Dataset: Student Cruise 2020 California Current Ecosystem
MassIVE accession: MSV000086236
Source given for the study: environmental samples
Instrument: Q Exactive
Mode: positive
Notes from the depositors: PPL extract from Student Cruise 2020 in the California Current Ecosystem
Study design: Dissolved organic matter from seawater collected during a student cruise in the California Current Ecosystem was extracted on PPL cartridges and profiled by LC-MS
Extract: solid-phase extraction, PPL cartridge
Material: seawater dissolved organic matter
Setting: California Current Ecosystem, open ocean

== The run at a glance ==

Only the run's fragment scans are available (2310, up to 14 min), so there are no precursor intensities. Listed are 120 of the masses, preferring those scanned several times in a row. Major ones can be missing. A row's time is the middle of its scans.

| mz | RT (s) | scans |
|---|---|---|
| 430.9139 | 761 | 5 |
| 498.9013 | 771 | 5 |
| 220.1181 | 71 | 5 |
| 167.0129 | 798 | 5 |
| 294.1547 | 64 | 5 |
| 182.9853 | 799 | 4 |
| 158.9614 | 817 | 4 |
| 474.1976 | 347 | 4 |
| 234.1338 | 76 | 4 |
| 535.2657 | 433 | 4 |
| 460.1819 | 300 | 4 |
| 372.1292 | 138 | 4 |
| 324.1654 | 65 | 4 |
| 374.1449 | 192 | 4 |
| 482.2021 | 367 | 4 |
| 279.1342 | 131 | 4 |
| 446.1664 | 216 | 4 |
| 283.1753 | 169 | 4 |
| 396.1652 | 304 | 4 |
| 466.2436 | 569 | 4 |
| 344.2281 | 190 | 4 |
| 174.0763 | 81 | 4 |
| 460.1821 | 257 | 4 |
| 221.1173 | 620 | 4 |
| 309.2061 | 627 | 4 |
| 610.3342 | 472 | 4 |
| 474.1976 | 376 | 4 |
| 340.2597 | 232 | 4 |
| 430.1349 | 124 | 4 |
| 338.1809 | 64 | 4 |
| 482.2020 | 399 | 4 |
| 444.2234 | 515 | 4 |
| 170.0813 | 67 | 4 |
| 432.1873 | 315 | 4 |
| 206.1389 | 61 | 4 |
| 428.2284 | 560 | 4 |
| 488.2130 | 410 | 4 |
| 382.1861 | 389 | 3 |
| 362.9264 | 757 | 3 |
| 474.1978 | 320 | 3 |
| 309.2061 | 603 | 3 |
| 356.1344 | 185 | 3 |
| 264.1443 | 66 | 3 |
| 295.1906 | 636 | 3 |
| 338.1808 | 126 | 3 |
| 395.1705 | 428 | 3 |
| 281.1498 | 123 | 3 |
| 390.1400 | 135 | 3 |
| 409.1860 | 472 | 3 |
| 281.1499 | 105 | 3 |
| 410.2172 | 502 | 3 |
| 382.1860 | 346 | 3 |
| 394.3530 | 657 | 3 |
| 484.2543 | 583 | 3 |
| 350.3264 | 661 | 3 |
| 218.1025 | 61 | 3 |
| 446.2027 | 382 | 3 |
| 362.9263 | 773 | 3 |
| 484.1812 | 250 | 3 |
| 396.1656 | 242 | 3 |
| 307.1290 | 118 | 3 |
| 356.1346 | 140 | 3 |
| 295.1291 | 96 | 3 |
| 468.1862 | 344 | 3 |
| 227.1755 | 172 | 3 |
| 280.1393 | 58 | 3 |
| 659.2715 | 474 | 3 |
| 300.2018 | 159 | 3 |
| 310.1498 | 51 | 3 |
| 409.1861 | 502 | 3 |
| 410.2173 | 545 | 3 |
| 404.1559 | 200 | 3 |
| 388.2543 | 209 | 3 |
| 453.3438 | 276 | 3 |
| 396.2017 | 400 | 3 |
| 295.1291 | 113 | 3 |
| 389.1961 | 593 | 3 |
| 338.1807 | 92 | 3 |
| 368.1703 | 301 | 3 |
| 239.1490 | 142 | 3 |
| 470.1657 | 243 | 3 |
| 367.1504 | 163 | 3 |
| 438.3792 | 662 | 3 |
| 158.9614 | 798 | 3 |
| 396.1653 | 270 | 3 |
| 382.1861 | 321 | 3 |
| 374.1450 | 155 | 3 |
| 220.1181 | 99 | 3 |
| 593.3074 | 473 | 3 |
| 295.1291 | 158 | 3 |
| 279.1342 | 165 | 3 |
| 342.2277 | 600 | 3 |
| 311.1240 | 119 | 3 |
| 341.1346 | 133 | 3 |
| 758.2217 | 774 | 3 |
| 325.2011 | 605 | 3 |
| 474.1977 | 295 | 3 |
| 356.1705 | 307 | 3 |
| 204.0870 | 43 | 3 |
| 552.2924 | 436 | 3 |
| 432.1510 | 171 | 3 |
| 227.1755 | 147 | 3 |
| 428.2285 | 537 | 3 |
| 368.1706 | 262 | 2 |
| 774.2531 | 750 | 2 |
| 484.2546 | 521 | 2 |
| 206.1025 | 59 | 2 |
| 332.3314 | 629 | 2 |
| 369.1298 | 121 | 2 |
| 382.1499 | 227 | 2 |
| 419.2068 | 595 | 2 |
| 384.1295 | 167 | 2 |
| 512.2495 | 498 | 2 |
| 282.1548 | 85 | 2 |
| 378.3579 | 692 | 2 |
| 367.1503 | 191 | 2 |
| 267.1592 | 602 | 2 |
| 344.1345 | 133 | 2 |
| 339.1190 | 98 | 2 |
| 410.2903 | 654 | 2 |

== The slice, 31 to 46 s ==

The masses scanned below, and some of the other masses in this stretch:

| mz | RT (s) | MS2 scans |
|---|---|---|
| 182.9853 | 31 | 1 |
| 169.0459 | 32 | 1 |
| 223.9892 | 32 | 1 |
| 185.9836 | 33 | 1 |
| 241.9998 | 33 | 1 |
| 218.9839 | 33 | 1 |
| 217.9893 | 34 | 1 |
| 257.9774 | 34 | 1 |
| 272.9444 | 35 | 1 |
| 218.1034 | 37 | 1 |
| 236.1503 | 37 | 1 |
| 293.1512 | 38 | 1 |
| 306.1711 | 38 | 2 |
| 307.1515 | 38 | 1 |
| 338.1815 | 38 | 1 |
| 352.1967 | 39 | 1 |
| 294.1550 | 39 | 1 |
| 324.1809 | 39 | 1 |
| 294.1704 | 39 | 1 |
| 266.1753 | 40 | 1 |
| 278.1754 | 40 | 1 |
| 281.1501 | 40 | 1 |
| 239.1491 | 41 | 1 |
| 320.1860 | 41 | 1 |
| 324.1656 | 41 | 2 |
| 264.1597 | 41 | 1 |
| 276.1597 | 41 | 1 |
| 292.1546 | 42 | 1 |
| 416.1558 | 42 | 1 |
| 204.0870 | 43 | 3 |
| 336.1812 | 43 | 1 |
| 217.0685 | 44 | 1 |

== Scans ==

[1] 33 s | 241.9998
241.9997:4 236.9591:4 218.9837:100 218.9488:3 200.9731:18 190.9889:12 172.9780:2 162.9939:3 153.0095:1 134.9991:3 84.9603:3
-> Reads as inorganic or metal-containing ion.

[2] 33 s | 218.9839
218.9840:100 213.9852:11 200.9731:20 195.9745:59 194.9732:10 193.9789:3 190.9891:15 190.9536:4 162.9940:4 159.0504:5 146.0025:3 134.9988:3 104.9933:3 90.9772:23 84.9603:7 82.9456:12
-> Reads as inorganic or metal-containing ion.

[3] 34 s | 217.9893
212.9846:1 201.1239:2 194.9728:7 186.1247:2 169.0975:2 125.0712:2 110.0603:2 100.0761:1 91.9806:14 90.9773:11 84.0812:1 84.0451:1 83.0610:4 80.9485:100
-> Reads as inorganic or metal-containing ion.

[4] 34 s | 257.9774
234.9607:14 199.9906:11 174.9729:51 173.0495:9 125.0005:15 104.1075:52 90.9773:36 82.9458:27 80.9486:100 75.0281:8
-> Reads as inorganic or metal-containing ion.

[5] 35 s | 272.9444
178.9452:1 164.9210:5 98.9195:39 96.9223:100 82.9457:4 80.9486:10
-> Reads as inorganic or metal-containing ion.

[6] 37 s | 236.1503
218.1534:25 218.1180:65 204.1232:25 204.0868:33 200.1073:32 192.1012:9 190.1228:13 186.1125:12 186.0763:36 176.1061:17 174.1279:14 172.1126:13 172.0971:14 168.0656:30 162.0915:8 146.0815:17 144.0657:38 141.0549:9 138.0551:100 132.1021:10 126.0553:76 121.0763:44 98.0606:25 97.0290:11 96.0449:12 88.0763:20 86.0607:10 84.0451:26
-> Fragments with one fitting formula: 174.1279 C12H16N+, 146.0815 C6H12NO3+, 121.0763 C7H9N2+, 88.0763 C4H10NO+, 86.0607 C4H8NO+.

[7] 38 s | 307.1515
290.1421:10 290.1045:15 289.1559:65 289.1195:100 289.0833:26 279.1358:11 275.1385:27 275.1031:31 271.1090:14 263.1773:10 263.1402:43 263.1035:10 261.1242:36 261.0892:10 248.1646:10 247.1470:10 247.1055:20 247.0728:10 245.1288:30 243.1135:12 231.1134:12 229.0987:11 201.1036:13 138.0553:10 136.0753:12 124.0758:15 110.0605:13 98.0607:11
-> Best ion formula, uncertain: C12H23N2O7+. This spectrum alone may not be enough to confirm it.

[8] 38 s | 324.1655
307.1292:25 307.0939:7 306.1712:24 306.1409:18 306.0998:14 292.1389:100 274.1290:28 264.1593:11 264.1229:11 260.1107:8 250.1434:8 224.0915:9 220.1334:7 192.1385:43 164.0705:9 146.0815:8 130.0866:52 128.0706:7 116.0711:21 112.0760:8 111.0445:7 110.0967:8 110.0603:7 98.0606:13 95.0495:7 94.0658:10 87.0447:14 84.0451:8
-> C13H26NO8+; most likely C13H25NO8 as [M+H]+. No structure assigned.
Fragment ions:
292.1389 = C12H22NO7+ (CH4O lost)
274.1290 = C12H20NO6+
192.1385 = C12H18NO+
164.0705 = C9H10NO2+
146.0815 = C6H12NO3+
130.0866 = C6H12NO2+
128.0706 = C6H10NO2+
116.0711 = C5H10NO2+
112.0760 = C6H10NO+
111.0445 = C6H7O2+
110.0967 = C7H12N+
110.0603 = C6H8NO+
98.0606 = C5H8NO+
95.0495 = C6H7O+
94.0658 = C6H8N+
87.0447 = C4H7O2+
84.0451 = C4H6NO+

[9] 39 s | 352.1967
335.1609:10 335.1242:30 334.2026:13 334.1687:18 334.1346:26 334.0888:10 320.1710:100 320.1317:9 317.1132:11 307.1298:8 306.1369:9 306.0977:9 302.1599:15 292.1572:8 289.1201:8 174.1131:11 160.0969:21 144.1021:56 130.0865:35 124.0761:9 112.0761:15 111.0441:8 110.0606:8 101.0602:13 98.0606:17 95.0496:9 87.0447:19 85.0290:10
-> C15H30NO8+; most likely C15H29NO8 as [M+H]+. No structure assigned. Class: Organooxygen compounds. This scan alone may not settle the call.
Fragment ions:
320.1710 = C14H26NO7+ (CH4O lost)
302.1599 = C14H24NO6+
174.1131 = C8H16NO3+
160.0969 = C7H14NO3+
144.1021 = C7H14NO2+
130.0865 = C6H12NO2+
124.0761 = C7H10NO+
112.0761 = C6H10NO+
111.0441 = C6H7O2+
110.0606 = C6H8NO+
101.0602 = C5H9O2+
98.0606 = C5H8NO+
95.0496 = C6H7O+
87.0447 = C4H7O2+
85.0290 = C4H5O2+

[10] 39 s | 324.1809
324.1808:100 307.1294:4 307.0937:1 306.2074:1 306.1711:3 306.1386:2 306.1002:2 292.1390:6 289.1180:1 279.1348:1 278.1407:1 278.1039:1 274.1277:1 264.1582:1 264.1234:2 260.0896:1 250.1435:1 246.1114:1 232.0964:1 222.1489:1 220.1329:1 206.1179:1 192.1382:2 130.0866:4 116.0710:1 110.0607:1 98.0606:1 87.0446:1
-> The ion is C17H26NO5+. This ion alone may not settle the call.

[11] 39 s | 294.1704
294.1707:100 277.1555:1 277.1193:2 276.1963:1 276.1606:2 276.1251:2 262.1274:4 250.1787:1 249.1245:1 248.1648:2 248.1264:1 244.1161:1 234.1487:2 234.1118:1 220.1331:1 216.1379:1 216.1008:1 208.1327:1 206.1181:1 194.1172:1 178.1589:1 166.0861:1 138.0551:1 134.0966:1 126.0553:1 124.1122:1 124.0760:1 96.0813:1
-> The ion is C16H24NO4+.
Fragment ions:
294.1707 = C16H24NO4+ precursor
276.1606 = C16H22NO3+ (H2O lost)
248.1648 = C15H22NO2+ (CH2O2 lost)
234.1487 = C14H20NO2+ (C2H4O2 lost)
220.1331 = C13H18NO2+ (C3H6O2 lost)
206.1181 = C12H16NO2+ (C4H8O2 lost)
178.1589 = C12H20N+
166.0861 = C9H12NO2+
138.0551 = C7H8NO2+
134.0966 = C9H12N+
126.0553 = C6H8NO2+
124.1122 = C8H14N+
124.0760 = C7H10NO+
96.0813 = C6H10N+

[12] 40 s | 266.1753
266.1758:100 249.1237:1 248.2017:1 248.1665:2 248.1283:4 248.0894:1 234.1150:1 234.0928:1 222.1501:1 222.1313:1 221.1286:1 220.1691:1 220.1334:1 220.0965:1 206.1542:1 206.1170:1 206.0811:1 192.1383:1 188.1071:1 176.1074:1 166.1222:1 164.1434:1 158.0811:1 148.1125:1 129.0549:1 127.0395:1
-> Best ion formula, uncertain: C15H24NO3+.

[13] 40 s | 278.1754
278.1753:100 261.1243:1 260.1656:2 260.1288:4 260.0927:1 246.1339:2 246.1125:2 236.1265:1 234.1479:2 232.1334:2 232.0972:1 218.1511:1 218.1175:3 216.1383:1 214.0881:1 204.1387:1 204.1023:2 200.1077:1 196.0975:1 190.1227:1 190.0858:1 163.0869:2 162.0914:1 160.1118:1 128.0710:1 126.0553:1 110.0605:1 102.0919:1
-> Best ion formula, uncertain: C16H24NO3+.
Fragment ions:
278.1753 = C16H24NO3+ precursor
260.1656 = C16H22NO2+ (H2O lost)
232.1334 = C14H18NO2+ (C2H6O lost)
218.1175 = C13H16NO2+ (C3H8O lost)
216.1383 = C14H18NO+ (C2H6O2 lost)
204.1387 = C13H18NO+ (C3H6O2 lost)
204.1023 = C12H14NO2+ (C4H10O lost)
200.1077 = C13H14NO+
196.0975 = C10H14NO3+ (C6H10 lost)
190.1227 = C12H16NO+ (C4H8O2 lost)
162.0914 = C10H12NO+
160.1118 = C11H14N+
128.0710 = C6H10NO2+
126.0553 = C6H8NO2+
110.0605 = C6H8NO+
102.0919 = C5H12NO+

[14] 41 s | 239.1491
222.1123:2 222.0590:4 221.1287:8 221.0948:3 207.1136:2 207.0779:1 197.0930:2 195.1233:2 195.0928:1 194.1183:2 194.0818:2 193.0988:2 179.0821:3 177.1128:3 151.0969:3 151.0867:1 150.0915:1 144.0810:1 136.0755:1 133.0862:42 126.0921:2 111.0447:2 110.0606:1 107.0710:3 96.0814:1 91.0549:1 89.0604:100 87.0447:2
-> Likely pentaethylene glycol, OCCOCCOCCOCCOCCO (C10H22O6, [M+H]+).
Ranked candidates for C10H22O6 [M+H]+:
pentaethylene glycol, OCCOCCOCCOCCOCCO: 0.83
other: 0.17
Fragment ions:
133.0862 = C6H13O3+ (piece *CCOCCOCCO)
89.0604 = C4H9O2+ (piece *CCOCCO)

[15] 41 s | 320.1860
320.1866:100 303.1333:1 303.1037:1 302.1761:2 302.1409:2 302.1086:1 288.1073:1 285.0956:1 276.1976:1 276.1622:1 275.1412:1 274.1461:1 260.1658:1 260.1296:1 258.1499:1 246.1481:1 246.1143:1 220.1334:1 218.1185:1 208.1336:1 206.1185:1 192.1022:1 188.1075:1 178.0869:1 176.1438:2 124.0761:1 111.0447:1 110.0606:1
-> C18H26NO4+; most likely C18H25NO4 as [M+H]+. No structure assigned.
Ranked candidates for C18H25NO4 [M+H]+:
CC1=CC2(CCCCN3C(C4CC(C)C(=O)O4)CCC32)OC1=O: 0.20
other: 0.80
Fragment ions:
320.1866 = C18H26NO4+ precursor
302.1761 = C18H24NO3+ (H2O lost)
276.1976 = C17H26NO2+ (CO2 lost)
274.1461 = C16H20NO3+ (C2H6O lost)
260.1658 = C16H22NO2+ (C2H4O2 lost)
260.1296 = C15H18NO3+ (C3H8O lost)
258.1499 = C16H20NO2+ (C2H6O2 lost)
246.1143 = C14H16NO3+ (C4H10O lost)
220.1334 = C13H18NO2+
218.1185 = C13H16NO2+
208.1336 = C12H18NO2+
206.1185 = C12H16NO2+
192.1022 = C11H14NO2+
188.1075 = C12H14NO+
178.0869 = C10H12NO2+
176.1438 = C12H18N+
124.0761 = C7H10NO+
111.0447 = C6H7O2+
110.0606 = C6H8NO+

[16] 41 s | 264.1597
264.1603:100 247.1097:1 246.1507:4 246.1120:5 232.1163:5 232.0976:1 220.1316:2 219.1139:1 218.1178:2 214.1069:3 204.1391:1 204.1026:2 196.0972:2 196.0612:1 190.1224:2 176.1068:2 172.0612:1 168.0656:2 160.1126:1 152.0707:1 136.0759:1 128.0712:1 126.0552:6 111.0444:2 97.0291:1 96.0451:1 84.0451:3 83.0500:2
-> Best ion formula, uncertain: C15H22NO3+.
Fragment ions:
264.1603 = C15H22NO3+ precursor
246.1507 = C15H20NO2+ (H2O lost)
218.1178 = C13H16NO2+ (C2H6O lost)
204.1391 = C13H18NO+ (C2H4O2 lost)
204.1026 = C12H14NO2+ (C3H8O lost)
196.0972 = C10H14NO3+ (C5H8 lost)
190.1224 = C12H16NO+ (C3H6O2 lost)
176.1068 = C11H14NO+ (C4H8O2 lost)
168.0656 = C8H10NO3+ (C7H12 lost)
160.1126 = C11H14N+
152.0707 = C8H10NO2+
136.0759 = C8H10NO+
128.0712 = C6H10NO2+
126.0552 = C6H8NO2+
111.0444 = C6H7O2+
97.0291 = C5H5O2+
96.0451 = C5H6NO+
84.0451 = C4H6NO+
83.0500 = C5H7O+

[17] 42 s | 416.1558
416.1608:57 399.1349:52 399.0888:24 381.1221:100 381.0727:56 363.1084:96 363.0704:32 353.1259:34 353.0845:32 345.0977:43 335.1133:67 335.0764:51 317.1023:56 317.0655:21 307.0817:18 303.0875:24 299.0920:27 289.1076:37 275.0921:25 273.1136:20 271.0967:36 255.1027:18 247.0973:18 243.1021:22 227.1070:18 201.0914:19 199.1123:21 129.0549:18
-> C18H26NO10+; most likely C18H22O10 as [M+NH4]+. No structure assigned.
Fragment ions:
416.1608 = C18H26NO10+ precursor
363.1084 = C18H19O8+ (2 H2O + NH3 lost)
353.1259 = C17H21O8+ (CH5NO2 lost)
345.0977 = C18H17O7+
335.1133 = C17H19O7+
335.0764 = C16H15O8+
317.1023 = C17H17O6+
317.0655 = C16H13O7+
307.0817 = C15H15O7+
303.0875 = C16H15O6+
299.0920 = C17H15O5+
289.1076 = C16H17O5+
275.0921 = C15H15O5+
273.1136 = C16H17O4+
271.0967 = C16H15O4+
255.1027 = C16H15O3+
247.0973 = C14H15O4+
243.1021 = C15H15O3+
227.1070 = C15H15O2+
201.0914 = C13H13O2+
199.1123 = C14H15O+
129.0549 = C6H9O3+

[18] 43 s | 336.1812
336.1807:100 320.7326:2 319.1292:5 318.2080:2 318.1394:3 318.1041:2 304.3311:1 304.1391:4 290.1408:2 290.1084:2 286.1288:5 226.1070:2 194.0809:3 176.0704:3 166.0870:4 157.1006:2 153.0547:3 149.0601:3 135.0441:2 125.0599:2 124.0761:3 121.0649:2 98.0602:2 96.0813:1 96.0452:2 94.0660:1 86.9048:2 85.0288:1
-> Best ion formula, uncertain: C18H26NO5+. This spectrum alone may not be enough to confirm it.
Ranked candidates for C18H25NO5 [M+H]+:
alpha-CEHC glycine, Cc1c(C)c2c(c(C)c1O)CCC(C)(CCC(=O)NCC(=O)O)O2: 0.26
other: 0.74
Fragment ions:
336.1807 = C18H26NO5+ precursor
290.1408 = C16H20NO4+ (C2H6O lost)
176.0704 = C10H10NO2+
166.0870 = C9H12NO2+
153.0547 = C8H9O3+
149.0601 = C9H9O2+
135.0441 = C8H7O2+
125.0599 = C7H9O2+
124.0761 = C7H10NO+
121.0649 = C8H9O+
98.0602 = C5H8NO+
96.0813 = C6H10N+
96.0452 = C5H6NO+
94.0660 = C6H8N+
85.0288 = C4H5O2+

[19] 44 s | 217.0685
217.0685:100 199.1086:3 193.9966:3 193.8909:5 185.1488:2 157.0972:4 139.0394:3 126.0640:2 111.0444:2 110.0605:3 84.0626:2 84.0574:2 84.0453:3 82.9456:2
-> Best ion formula, uncertain: C7H14NaO6+. This ion alone may not settle the call.

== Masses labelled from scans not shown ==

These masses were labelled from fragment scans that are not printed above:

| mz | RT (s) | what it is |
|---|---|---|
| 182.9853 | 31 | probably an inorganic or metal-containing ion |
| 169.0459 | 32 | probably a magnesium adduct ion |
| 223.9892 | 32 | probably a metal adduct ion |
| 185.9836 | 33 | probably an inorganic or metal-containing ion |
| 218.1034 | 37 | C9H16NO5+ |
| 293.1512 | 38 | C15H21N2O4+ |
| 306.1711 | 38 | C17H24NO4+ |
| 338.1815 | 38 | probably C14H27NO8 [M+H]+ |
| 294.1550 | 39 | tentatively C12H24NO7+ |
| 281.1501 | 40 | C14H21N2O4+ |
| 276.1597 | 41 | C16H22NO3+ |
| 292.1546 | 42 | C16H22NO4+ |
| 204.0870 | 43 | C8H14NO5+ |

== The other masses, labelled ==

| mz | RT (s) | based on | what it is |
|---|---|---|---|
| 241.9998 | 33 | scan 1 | probably an inorganic or metal-containing ion |
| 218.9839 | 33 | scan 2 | probably an inorganic or metal-containing ion |
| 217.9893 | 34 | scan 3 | probably an inorganic or metal-containing ion |
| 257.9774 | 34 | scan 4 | probably an inorganic or metal-containing ion |
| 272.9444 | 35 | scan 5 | probably an inorganic or metal-containing ion |
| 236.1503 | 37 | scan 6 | unknown |
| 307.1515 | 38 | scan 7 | tentatively C12H23N2O7+ |
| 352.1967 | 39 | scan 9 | probably C15H29NO8 [M+H]+ |
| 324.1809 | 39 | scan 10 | probably C17H26NO5+ |
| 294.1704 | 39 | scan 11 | C16H24NO4+ |
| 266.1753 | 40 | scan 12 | tentatively C15H24NO3+ |
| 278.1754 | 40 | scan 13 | tentatively C16H24NO3+ |
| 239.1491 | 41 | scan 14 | likely pentaethylene glycol, C10H22O6 [M+H]+, usually a lab contaminant |
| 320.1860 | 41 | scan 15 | probably C18H25NO4 [M+H]+ |
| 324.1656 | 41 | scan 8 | probably C13H25NO8 [M+H]+ |
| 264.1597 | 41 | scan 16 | tentatively C15H22NO3+ |
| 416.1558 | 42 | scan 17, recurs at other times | probably C18H22O10 [M+NH4]+ (perhaps background, or a peak's tail) |
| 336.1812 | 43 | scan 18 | tentatively C18H26NO5+ |
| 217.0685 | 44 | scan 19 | tentatively C7H14NaO6+ |